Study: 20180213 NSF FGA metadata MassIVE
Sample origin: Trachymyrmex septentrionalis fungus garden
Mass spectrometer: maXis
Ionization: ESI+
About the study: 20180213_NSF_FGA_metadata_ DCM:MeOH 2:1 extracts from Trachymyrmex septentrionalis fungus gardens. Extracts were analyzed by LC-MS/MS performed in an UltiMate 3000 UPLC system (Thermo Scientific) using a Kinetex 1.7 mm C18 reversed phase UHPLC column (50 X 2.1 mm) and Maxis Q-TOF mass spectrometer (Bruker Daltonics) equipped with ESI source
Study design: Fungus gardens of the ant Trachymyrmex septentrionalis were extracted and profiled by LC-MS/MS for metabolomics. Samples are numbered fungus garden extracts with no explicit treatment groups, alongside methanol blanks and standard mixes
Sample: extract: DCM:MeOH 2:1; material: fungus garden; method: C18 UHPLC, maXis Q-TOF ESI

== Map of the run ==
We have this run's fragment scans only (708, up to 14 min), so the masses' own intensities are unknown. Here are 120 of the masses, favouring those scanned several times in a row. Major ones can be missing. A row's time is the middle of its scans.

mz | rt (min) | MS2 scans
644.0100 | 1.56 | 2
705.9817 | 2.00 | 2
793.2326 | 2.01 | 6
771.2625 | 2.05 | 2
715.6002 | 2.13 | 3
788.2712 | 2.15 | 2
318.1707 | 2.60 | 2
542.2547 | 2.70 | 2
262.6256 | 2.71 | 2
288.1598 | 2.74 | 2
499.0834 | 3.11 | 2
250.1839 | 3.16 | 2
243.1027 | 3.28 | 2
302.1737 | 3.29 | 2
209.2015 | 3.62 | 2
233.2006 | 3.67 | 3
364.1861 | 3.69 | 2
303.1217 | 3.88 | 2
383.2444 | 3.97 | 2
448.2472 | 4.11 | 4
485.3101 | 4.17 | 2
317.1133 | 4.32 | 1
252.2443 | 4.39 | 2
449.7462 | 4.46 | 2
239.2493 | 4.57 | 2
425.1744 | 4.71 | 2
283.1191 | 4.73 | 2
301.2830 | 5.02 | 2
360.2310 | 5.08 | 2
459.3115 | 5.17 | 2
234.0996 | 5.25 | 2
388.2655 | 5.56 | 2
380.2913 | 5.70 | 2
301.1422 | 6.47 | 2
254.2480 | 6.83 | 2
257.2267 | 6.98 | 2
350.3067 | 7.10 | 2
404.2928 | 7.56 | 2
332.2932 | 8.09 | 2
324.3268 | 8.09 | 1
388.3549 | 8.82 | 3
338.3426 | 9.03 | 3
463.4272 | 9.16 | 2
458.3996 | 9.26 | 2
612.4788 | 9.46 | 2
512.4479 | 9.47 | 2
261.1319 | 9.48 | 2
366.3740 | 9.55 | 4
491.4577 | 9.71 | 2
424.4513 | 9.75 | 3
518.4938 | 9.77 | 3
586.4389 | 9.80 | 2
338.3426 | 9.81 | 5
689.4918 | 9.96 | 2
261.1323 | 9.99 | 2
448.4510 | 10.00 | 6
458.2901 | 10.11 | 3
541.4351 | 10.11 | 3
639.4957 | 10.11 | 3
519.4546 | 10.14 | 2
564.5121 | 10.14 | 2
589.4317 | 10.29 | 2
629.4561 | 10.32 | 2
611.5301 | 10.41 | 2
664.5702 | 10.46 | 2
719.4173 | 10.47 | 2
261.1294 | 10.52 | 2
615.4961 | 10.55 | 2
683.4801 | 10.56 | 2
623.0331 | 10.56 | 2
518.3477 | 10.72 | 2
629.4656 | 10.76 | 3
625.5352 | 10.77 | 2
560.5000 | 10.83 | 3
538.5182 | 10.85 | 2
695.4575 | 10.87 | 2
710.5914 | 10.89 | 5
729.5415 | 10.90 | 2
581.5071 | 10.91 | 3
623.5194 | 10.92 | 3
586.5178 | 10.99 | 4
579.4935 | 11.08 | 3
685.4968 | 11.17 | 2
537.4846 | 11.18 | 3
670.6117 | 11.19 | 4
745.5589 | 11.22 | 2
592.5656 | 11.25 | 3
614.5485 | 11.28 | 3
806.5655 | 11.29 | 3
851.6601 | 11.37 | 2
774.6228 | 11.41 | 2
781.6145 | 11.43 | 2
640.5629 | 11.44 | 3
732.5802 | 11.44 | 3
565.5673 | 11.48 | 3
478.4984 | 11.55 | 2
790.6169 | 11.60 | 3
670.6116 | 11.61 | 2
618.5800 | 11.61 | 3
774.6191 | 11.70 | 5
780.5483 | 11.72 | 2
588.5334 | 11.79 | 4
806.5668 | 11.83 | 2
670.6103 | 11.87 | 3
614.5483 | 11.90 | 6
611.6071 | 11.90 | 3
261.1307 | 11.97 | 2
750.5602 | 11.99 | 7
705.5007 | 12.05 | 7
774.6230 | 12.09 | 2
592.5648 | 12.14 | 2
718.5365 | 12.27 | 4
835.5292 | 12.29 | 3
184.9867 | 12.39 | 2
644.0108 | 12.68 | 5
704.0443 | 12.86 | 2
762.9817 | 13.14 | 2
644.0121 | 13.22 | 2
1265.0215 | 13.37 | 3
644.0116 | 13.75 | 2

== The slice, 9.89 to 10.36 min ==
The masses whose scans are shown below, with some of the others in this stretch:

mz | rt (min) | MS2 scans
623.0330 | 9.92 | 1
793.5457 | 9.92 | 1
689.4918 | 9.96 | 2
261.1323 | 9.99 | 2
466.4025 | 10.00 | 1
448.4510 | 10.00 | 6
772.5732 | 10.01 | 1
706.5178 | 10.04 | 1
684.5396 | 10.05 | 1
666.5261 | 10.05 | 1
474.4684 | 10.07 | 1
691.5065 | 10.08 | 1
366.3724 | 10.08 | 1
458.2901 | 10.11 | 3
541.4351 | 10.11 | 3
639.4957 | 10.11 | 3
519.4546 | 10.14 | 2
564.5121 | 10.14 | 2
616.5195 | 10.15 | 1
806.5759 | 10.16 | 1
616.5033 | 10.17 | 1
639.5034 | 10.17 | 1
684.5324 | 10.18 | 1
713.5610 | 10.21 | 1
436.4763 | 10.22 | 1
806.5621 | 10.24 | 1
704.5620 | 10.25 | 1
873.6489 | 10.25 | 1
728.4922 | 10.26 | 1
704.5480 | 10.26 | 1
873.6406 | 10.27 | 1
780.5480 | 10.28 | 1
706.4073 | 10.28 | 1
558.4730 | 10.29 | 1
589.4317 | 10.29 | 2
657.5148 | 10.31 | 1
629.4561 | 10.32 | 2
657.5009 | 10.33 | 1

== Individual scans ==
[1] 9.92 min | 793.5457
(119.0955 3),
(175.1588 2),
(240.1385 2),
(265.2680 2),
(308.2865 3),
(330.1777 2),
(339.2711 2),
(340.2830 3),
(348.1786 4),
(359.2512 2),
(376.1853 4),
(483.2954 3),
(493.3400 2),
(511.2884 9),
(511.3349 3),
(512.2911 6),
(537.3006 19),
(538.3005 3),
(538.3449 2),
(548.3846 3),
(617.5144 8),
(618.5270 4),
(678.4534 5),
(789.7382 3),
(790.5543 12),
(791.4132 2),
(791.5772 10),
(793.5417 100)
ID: Mass differences fit C6H8O6 to 617.5144.

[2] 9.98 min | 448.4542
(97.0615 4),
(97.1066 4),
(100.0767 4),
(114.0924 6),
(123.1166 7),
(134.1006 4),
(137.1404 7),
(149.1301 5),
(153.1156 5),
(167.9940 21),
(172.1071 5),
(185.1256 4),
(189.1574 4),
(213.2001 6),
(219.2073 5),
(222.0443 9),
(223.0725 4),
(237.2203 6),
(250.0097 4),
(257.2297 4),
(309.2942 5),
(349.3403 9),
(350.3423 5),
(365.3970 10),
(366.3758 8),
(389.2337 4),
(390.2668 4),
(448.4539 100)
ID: Low-mass fragments fit 123.1166 C9H15+, 114.0924 C6H12NO+, 100.0767 C5H10NO+.

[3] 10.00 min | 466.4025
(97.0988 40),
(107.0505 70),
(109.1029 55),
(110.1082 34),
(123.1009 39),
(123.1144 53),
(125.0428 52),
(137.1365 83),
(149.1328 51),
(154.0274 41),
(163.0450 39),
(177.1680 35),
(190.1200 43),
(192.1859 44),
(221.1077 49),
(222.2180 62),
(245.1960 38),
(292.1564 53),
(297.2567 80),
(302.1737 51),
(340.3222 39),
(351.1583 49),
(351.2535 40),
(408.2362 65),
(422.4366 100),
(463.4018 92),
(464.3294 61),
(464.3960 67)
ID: Low-mass fragments fit 149.1328 C11H17+.

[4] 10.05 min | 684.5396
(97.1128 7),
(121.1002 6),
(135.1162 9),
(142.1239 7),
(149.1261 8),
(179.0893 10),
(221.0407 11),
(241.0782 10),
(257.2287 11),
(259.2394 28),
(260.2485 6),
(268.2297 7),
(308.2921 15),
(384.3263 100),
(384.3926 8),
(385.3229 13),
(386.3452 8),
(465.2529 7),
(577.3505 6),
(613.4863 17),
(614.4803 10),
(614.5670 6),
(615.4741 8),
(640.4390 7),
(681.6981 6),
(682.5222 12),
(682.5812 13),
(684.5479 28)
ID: Low-mass fragments fit 135.1162 C10H15+.

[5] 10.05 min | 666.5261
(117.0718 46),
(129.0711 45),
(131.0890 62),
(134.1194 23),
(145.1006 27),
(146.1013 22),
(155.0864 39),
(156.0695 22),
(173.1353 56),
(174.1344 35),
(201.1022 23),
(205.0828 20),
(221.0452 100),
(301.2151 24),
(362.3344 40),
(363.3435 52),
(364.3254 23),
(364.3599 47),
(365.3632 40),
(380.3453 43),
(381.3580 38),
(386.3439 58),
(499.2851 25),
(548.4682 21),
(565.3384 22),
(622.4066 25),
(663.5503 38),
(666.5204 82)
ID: Low-mass fragments fit 155.0864 C12H11+, 145.1006 C11H13+.

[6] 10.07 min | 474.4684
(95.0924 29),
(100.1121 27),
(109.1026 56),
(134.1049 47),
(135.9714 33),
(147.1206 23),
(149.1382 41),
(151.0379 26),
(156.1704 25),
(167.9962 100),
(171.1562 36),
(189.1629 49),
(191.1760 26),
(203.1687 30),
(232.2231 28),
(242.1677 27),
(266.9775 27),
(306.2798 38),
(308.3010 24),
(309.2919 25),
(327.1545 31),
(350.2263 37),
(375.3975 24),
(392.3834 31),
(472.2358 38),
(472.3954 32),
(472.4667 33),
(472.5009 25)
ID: Low-mass fragments fit 149.1382 C5H17N4O+, 100.1121 C6H14N+.

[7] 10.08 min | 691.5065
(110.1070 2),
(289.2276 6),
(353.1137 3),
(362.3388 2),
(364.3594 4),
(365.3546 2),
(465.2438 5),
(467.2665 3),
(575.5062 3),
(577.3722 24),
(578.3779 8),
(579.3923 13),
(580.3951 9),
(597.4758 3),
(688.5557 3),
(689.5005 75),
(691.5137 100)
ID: Tentative composition C39H72NaO8+. This ion alone may not settle the call.

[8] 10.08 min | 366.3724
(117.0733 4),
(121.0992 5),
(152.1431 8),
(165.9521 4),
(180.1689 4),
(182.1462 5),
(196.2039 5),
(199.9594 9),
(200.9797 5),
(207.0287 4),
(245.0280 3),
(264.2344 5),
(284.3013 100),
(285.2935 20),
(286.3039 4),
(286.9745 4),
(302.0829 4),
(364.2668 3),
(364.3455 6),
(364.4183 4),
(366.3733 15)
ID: The ion is C24H48NO+. A better scan would help confirm this. Some main peaks are unassigned, so the spectrum may be mixed.

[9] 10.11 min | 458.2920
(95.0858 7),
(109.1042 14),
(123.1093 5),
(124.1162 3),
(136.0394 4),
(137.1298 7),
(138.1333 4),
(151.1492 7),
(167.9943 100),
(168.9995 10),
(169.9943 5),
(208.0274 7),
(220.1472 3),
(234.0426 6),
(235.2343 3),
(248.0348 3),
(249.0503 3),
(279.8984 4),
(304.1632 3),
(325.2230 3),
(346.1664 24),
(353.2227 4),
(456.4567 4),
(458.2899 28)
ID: Low-mass fragments fit 95.0858 C7H11+. Formula candidates: C24H44NO5S+ 0.23.

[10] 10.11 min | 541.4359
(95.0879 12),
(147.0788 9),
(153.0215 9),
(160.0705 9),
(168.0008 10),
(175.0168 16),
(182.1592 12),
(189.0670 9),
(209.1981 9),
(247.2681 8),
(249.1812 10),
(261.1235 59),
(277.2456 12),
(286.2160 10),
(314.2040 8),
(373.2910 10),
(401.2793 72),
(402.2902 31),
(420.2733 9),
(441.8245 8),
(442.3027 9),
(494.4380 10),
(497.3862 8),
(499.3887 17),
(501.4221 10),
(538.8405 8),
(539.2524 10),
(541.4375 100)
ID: Mass differences fit C3H6 to 499.3887. Formula candidates: C34H57N2O3+ 0.19.

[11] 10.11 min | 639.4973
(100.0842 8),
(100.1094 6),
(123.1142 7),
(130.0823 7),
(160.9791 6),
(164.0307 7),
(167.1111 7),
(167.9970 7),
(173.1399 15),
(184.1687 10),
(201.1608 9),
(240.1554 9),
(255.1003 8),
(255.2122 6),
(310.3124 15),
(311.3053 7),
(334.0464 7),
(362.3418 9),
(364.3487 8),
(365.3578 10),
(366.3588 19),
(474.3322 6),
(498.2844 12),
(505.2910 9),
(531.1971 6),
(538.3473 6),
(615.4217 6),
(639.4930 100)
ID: Tentative composition C41H67O5+. A better scan would help confirm this.

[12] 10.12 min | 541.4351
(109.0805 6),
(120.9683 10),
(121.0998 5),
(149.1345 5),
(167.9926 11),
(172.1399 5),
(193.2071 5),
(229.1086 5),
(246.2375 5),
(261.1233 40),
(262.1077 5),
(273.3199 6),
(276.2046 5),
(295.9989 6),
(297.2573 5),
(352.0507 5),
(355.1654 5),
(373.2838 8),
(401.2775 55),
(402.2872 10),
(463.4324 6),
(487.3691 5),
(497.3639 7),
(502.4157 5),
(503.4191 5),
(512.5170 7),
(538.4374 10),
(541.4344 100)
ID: Formula candidates: C34H57N2O3+ 0.12.

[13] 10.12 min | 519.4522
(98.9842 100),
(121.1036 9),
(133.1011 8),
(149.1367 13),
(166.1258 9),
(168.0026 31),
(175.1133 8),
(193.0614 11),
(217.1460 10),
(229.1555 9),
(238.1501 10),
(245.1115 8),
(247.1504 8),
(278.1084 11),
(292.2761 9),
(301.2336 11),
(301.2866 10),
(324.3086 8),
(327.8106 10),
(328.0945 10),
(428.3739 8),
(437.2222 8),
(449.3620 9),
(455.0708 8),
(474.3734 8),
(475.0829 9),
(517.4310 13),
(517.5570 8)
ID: Tentative composition C30H64O4P+.

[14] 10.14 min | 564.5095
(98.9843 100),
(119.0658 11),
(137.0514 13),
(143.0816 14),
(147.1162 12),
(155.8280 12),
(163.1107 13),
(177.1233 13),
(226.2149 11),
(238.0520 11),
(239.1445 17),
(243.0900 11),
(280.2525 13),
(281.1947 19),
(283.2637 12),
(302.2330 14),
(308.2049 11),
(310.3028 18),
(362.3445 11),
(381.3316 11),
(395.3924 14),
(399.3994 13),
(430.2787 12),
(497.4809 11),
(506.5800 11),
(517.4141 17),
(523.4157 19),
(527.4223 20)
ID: Low-mass fragments fit 147.1162 C11H15+. Formula candidates: C32H71NO4P+ 0.33.

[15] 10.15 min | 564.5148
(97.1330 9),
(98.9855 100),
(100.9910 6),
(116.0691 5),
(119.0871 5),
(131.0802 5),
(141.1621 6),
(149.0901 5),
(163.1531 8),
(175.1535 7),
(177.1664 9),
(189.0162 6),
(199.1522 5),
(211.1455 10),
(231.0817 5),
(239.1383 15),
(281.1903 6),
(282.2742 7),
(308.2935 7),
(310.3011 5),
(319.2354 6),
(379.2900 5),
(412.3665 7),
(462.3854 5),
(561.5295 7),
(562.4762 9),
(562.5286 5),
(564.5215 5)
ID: Low-mass fragments fit 131.0802 C5H11N2O2+. Formula candidates: C32H71NO4P+ 0.09.

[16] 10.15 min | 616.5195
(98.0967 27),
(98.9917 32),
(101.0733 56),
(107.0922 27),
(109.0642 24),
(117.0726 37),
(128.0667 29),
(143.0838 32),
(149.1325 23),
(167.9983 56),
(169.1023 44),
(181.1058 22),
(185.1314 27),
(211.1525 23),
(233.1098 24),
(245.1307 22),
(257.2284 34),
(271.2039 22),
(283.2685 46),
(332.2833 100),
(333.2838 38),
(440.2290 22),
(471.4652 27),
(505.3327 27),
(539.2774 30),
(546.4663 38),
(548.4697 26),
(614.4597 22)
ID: Low-mass fragments fit 149.1325 C11H17+, 98.0967 C6H12N+.

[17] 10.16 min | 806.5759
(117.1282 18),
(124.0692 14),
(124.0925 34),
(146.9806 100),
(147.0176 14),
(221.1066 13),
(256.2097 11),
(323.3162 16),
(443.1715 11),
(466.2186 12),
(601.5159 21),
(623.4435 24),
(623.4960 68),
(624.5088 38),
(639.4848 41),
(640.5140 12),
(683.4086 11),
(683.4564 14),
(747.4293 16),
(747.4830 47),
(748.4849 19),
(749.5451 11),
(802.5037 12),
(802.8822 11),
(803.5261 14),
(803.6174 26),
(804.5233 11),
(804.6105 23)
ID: Low-mass fragments fit 117.1282 C7H17O+.

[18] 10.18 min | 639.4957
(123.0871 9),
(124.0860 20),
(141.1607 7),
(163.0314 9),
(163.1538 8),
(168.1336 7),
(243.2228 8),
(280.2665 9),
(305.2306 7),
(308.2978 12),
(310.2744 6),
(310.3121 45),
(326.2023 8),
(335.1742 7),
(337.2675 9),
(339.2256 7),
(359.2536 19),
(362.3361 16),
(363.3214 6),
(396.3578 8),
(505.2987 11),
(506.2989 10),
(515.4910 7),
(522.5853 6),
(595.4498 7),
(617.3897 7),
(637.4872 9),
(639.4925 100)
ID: Tentative composition C41H67O5+. A better scan would help confirm this.

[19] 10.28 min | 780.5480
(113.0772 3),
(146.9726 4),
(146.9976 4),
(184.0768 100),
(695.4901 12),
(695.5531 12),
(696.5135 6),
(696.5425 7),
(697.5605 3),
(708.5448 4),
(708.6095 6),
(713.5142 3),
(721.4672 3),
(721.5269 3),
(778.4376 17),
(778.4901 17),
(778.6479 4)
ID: A weak lead: PC 36:5, C44H78NO8P, [M+H]+.
Peaks: m/z 184.0768 C12H10NO+

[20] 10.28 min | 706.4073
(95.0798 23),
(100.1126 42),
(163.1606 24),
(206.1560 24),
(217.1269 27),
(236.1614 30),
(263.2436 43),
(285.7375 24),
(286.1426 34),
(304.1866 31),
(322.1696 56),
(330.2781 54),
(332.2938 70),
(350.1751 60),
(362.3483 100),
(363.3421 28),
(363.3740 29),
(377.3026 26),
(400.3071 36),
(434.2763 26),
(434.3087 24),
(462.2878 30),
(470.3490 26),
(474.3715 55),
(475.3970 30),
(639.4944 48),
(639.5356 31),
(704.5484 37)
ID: Low-mass fragments fit 100.1126 C6H14N+.

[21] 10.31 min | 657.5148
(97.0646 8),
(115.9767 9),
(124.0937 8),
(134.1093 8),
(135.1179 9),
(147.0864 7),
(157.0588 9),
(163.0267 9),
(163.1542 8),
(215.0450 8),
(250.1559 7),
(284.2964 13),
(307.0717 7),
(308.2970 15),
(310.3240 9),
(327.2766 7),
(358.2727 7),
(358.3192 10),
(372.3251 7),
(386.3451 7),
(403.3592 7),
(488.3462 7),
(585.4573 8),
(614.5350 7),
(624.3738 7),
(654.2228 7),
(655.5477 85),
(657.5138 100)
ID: Low-mass fragments fit 163.1542 C6H19N4O+, 135.1179 C10H15+.

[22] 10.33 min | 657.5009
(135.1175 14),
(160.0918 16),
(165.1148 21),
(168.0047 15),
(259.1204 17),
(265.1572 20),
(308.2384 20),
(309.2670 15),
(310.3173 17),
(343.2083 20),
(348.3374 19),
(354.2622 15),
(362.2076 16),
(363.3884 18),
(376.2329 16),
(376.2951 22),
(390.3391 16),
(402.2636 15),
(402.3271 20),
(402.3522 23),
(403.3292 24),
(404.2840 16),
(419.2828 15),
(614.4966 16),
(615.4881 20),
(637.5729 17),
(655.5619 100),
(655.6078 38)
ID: Mass differences fit C2H2O to 615.4881, HNCO to 614.4966. Low-mass fragments fit 135.1175 C10H15+.

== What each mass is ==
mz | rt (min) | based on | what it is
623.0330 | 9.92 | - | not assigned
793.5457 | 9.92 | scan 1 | not assigned
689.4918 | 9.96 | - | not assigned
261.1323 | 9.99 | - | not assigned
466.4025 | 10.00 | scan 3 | not assigned
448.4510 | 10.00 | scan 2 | not assigned
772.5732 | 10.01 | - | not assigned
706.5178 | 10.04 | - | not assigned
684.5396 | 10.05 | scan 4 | not assigned
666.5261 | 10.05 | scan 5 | not assigned
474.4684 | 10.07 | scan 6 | not assigned
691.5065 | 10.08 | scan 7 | tentatively C39H72NaO8+
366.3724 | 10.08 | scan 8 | probably C24H48NO+ (the spectrum may be mixed)
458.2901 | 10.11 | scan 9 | not assigned
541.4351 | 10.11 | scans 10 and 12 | not assigned
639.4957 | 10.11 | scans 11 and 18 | tentatively C41H67O5+
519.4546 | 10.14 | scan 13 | tentatively C30H64O4P+
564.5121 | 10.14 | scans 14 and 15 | not assigned
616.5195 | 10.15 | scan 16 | not assigned
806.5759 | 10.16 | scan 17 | not assigned
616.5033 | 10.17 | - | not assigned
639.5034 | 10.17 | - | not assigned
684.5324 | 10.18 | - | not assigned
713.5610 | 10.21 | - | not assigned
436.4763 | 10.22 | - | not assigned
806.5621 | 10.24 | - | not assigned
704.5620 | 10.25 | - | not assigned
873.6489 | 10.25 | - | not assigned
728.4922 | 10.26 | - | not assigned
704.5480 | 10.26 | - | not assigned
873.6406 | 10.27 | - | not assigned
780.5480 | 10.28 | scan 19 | tentatively PC 36:5, C44H78NO8P [M+H]+
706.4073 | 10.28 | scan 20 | not assigned
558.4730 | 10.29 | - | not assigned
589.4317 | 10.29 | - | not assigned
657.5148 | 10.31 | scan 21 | not assigned
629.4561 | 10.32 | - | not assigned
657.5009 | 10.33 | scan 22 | not assigned